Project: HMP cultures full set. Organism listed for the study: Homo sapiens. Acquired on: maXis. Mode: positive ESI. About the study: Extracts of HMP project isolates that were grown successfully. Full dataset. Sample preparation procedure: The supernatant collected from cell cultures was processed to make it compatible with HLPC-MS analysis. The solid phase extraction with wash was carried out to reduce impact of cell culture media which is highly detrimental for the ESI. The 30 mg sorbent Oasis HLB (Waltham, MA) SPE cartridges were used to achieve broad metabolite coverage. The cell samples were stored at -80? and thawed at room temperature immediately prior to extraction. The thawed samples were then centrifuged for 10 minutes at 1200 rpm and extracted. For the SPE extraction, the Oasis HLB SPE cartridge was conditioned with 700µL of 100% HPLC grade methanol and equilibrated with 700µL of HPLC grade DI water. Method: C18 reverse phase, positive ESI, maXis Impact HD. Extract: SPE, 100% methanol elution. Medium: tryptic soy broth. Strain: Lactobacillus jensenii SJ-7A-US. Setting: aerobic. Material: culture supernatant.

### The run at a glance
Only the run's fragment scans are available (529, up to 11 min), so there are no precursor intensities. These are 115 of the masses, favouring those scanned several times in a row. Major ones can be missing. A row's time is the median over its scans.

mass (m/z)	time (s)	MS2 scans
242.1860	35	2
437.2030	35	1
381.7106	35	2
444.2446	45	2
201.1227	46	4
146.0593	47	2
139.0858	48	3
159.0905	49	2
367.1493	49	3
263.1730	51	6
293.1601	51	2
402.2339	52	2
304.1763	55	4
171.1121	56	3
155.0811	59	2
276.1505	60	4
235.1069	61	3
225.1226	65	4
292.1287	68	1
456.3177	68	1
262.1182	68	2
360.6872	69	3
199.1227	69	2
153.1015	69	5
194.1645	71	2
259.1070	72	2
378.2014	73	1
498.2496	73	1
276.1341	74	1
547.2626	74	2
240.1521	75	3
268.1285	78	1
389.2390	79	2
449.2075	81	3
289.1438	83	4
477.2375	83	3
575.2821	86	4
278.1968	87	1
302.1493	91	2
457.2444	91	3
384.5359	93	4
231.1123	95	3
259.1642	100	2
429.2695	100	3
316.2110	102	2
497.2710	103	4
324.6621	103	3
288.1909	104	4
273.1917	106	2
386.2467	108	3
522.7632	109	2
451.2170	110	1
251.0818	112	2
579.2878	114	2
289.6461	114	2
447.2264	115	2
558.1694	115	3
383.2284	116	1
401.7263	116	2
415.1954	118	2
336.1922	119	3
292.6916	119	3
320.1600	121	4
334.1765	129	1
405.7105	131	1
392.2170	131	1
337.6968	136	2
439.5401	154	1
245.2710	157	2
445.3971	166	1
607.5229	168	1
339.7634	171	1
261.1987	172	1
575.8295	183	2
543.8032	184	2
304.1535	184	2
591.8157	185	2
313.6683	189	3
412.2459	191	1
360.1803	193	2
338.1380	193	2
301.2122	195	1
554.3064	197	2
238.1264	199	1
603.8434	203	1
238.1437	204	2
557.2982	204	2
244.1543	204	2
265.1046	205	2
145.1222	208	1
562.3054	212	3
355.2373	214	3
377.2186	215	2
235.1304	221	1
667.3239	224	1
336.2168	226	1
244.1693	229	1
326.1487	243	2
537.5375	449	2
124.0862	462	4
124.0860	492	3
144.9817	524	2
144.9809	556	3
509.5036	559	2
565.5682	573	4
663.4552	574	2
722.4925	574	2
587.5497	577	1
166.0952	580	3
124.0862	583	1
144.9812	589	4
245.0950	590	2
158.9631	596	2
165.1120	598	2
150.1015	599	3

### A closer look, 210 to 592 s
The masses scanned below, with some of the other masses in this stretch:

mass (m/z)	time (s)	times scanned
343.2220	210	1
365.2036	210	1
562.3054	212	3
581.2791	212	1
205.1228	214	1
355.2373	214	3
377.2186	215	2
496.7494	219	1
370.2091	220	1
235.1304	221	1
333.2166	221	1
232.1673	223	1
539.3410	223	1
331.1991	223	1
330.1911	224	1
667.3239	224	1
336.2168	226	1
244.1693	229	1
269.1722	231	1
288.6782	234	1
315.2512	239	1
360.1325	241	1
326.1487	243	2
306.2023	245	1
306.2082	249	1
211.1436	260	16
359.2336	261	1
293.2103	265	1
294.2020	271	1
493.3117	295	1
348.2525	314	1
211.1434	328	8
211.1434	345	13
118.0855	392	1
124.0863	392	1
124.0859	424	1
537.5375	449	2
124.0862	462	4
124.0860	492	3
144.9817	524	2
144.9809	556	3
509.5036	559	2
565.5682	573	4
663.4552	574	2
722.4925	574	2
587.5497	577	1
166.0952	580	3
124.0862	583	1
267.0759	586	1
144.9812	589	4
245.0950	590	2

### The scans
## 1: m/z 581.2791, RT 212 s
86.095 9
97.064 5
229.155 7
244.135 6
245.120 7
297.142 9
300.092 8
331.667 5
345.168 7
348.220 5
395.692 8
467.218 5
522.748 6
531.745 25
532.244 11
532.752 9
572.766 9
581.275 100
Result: Fragments with one fitting formula: 86.095 C5H12N+.

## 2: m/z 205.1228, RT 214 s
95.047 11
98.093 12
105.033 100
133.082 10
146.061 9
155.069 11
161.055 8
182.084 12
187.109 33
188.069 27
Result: Ion C13H17O2+, likely [M+H]+ of C13H16O2; structure open.

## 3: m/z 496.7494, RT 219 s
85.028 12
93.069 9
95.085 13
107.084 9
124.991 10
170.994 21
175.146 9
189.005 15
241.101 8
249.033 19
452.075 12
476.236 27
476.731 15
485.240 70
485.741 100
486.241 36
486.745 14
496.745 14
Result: Fragments with one fitting formula: 95.085 C7H11+, 93.069 C7H9+, 85.028 C4H5O2+.

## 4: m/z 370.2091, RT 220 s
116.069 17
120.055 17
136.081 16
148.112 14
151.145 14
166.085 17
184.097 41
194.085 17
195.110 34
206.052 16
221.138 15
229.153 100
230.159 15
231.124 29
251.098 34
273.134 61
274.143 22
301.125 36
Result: Fragments with one fitting formula: 148.112 C10H14N+, 116.069 C5H10NO2+.

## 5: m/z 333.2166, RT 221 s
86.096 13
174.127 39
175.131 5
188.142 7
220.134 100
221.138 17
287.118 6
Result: Ion C19H29N2O3+, likely [M+H]+ of C19H28N2O3; structure open. This scan alone may not settle the call.

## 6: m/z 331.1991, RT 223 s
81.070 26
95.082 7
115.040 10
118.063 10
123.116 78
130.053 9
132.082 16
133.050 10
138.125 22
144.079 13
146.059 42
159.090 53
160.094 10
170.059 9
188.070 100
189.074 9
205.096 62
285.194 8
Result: Likely Trp-C8:0, CCCCCCCC(=O)NC(Cc1c[nH]c2ccccc12)C(=O)O (C19H26N2O3, [M+H]+). Likely class: Carboxylic acids and derivatives.
Structure candidates for C19H26N2O3 [M+H]+, most likely first: Trp-C8:0, CCCCCCCC(=O)NC(Cc1c[nH]c2ccccc12)C(=O)O: 80% | not listed: 20%

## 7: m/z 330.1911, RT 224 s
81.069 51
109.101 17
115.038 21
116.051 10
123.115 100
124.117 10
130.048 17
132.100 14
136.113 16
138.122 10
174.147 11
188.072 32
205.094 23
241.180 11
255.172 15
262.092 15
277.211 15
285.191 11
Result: Best ion formula, uncertain: C16H28NO6+. Much of the strong signal is not assigned to this ion.

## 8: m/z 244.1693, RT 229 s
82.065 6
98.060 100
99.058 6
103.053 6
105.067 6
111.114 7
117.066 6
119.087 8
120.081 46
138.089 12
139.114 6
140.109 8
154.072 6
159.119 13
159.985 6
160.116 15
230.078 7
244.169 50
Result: Fragment formulas: 120.081 C8H10N+, 98.060 C5H8NO+. Ion C16H22NO+, likely [M+H]+ of C16H21NO; structure open.

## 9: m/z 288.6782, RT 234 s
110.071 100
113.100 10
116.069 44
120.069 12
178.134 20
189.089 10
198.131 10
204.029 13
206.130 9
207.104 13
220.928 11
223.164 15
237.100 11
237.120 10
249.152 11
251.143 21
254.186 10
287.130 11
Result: Unassigned.

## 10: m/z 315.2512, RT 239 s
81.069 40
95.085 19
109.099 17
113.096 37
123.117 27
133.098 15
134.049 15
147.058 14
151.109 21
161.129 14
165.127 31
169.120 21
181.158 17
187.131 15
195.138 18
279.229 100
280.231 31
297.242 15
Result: Neutral losses: 2 H2O to 279.229. Ion C18H35O4+, likely [M+H]+ of C18H34O4; structure open.

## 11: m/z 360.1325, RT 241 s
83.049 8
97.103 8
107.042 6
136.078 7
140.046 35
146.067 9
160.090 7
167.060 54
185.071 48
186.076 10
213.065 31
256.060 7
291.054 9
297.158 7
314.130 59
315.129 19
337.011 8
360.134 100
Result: Tentatively O=C(NC(Cc1ccccc1)C(=O)O)c1nccc2c1[nH]c1ccccc12 (C21H17N3O3, [M+H]+). Likely class: Carboxylic acids and derivatives. This scan alone may not settle the call.
Structure candidates for C21H17N3O3 [M+H]+, most likely first: O=C(NC(Cc1ccccc1)C(=O)O)c1nccc2c1[nH]c1ccccc12: 67% | O=C(NC(Cc1ccccc1)C(=O)O)c1cc2c(cn1)[nH]c1ccccc12: 6% | not listed: 27%

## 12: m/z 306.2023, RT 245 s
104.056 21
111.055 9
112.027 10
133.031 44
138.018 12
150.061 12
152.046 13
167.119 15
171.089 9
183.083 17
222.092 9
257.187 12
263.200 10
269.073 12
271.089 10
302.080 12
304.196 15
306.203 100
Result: Unassigned.

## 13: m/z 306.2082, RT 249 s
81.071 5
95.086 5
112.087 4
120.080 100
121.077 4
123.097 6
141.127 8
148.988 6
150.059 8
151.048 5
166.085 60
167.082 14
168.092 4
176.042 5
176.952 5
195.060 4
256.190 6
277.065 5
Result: Ion C18H28NO3+, likely [M+H]+ of C18H27NO3; structure open. Likely class: Carboxylic acids and derivatives.
Structure candidates for C18H27NO3 [M+H]+, most likely first: Phe-C9:0, CCCCCCCCC(=O)NC(Cc1ccccc1)C(=O)O: 20% | N-(7-methyl)octanoyl phenylalanine, CC(C)CCCCCC(=O)NC(Cc1ccccc1)C(=O)O: 7% | not listed: 73%

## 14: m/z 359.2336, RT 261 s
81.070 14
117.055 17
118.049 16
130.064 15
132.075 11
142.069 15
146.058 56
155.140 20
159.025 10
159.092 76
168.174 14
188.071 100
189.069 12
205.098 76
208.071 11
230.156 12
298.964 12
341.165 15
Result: Fragments: 205.098 C11H13N2O2+, 188.071 C11H10NO2+, 159.092 C10H11N2+, 130.064 C9H8N+, 118.049 C4H8NO3+, 117.055 C5H9O3+. Likely C10:0 N-Acyl Tryptophan, CCCCCCCCCC(=O)NC(Cc1c[nH]c2ccccc12)C(=O)O or a close isomer (C21H30N2O3, [M+H]+). Likely class: Carboxylic acids and derivatives.
Structure candidates for C21H30N2O3 [M+H]+, most likely first: C10:0 N-Acyl Tryptophan, CCCCCCCCCC(=O)NC(Cc1c[nH]c2ccccc12)C(=O)O: 43% | not listed: 57%

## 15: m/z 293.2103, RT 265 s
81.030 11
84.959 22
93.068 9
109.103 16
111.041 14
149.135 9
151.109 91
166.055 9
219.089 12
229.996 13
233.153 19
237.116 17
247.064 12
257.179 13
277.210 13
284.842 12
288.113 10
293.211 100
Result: Best ion formula, uncertain: C18H29O3+. Much of the strong signal is not assigned to this ion.

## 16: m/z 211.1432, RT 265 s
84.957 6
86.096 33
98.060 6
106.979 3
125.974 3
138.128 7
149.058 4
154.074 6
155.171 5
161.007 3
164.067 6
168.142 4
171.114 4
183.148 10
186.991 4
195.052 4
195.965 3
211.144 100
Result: Ion formula C11H19N2O2+; adduct and structure open.
Structure candidates for C11H18N2O2 [M+H]+, most likely first: Cyclo(proline-leucine), CC(C)CC1NC(=O)C2CCCN2C1=O: 12% | CCCCC1NC(=O)C2CCCN2C1=O: 11% | not listed: 77%

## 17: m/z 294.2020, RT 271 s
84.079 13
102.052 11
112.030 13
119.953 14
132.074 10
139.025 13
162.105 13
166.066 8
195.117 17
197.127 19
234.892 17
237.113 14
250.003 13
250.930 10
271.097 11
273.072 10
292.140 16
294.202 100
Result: Best ion formula, uncertain: C15H29NNaO3+. This ion alone may not settle the call.

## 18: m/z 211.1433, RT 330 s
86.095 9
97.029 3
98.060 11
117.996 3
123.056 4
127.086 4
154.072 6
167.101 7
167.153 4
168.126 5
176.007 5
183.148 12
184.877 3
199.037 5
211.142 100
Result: Ion formula C11H19N2O2+; adduct and structure open. Likely class: Carboxylic acids and derivatives.
Structure candidates for C11H18N2O2 [M+H]+, most likely first: Cyclo(proline-leucine), CC(C)CC1NC(=O)C2CCCN2C1=O: 22% | CCCCC1NC(=O)C2CCCN2C1=O: 6% | not listed: 72%

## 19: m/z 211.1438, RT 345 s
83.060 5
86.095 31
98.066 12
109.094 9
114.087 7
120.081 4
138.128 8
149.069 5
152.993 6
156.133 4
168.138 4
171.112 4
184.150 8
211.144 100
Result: Assigned ions: 138.128 C9H16N+, 86.095 C5H12N+. Ion C11H19N2O2+, likely [M+H]+ of C11H18N2O2; structure open.
Structure candidates for C11H18N2O2 [M+H]+, most likely first: Cyclo(proline-leucine), CC(C)CC1NC(=O)C2CCCN2C1=O: 21% | not listed: 79%

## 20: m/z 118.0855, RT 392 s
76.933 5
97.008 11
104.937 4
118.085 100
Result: Best ion formula, uncertain: C5H12NO2+.

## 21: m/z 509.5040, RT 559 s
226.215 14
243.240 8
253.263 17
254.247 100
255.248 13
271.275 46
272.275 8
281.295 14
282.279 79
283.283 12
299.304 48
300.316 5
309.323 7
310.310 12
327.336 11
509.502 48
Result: Peaks explained: 299.304 C18H39N2O+, 282.279 C18H36NO+, 254.247 C16H32NO+. Ion C32H65N2O2+, likely [M+H]+ of C32H64N2O2; structure open. Likely class: Fatty Acyls.
Structure candidates for C32H64N2O2 [M+H]+, most likely first: N-[2-(tetradecanoylamino)ethyl]hexadecanamide, CCCCCCCCCCCCCCCC(=O)NCCNC(=O)CCCCCCCCCCCCC: 50% | not listed: 50%

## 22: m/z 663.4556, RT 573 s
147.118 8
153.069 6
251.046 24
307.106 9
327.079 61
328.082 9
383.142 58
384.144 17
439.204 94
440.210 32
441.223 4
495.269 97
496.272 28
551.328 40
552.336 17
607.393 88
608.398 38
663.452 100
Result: The precursor loses C4H8 (butene) to 607.393. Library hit: Tris(2,4-di-tert-butylphenyl)phosphate; C42H63O4P; [M+H]+; CC(C)(C)c1ccc(OP(=O)(Oc2ccc(C(C)(C)C)cc2C(C)(C)C)Oc2ccc(C(C)(C)C)cc2C(C)(C)C)c(C(C)(C)C)c1. Class: Organic phosphoric acids and derivatives.

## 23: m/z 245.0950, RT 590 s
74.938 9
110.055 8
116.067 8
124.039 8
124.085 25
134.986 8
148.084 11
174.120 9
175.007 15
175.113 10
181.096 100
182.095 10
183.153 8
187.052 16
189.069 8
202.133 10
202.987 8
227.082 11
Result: Best ion formula, uncertain: C10H17N2O3S+.

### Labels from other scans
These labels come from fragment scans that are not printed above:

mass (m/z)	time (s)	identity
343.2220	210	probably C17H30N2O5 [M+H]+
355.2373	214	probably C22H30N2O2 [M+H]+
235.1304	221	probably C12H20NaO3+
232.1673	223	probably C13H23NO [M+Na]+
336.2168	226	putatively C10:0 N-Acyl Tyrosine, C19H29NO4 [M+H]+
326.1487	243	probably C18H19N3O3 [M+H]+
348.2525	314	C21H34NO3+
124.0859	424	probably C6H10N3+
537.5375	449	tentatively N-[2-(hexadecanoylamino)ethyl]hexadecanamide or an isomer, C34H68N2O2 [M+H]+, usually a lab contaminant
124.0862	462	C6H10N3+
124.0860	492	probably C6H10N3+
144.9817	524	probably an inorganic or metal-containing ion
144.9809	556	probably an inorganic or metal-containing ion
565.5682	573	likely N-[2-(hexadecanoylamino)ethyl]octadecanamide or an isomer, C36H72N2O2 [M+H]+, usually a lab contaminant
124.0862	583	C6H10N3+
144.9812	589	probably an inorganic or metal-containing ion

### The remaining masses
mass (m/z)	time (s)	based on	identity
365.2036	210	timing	probably [M+Na]+ of the molecule that gives 343.2220 (C17H30N2O5)
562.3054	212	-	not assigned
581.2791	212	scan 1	not assigned
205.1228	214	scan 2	probably C13H16O2 [M+H]+
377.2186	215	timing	probably [M+Na]+ of the molecule that gives 355.2373 (C22H30N2O2)
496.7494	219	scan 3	not assigned
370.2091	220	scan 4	not assigned
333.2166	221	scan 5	probably C19H28N2O3 [M+H]+
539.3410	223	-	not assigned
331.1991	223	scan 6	likely Trp-C8:0, C19H26N2O3 [M+H]+
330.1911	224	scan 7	tentatively C16H28NO6+ (the spectrum may be mixed)
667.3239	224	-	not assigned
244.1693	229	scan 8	probably C16H21NO [M+H]+
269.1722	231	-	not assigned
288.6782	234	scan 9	not assigned
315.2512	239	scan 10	probably C18H34O4 [M+H]+
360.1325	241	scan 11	tentatively O=C(NC(Cc1ccccc1)C(=O)O)c1nccc2c1[nH]c1ccccc12, C21H17N3O3 [M+H]+
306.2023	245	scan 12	not assigned
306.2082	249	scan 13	probably C18H27NO3 [M+H]+
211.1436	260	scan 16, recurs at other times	C11H19N2O2+ (perhaps background, or a peak's tail)
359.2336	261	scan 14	likely C10:0 N-Acyl Tryptophan or an isomer, C21H30N2O3 [M+H]+
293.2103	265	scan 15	tentatively C18H29O3+ (the spectrum may be mixed)
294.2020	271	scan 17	tentatively C15H29NNaO3+
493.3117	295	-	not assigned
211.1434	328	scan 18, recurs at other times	C11H19N2O2+ (perhaps background, or a peak's tail)
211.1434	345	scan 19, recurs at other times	probably C11H18N2O2 [M+H]+ (perhaps background, or a peak's tail)
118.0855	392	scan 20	tentatively C5H12NO2+
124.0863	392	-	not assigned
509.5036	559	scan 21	probably C32H64N2O2 [M+H]+
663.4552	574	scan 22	putatively Tris(2,4-di-tert-butylphenyl)phosphate, C42H63O4P [M+H]+, usually a lab contaminant
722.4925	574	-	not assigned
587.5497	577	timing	probably [M+Na]+ of the molecule that gives 565.5682 (likely N-[2-(hexadecanoylamino)ethyl]octadecanamide or an isomer), usually a lab contaminant
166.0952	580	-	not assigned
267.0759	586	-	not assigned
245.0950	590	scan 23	tentatively C10H17N2O3S+

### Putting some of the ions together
- At 210 s, 2 masses probably come from one molecule, C17H30N2O5: 343.2220 [M+H]+ and 365.2036 [M+Na]+.
- At 214 s, 2 masses probably come from one molecule, C22H30N2O2: 355.2373 [M+H]+ and 377.2186 [M+Na]+.
- At 573 s, 2 masses probably come from one molecule, likely N-[2-(hexadecanoylamino)ethyl]octadecanamide or an isomer (C36H72N2O2), usually a lab contaminant: 565.5682 [M+H]+ and 587.5497 [M+Na]+.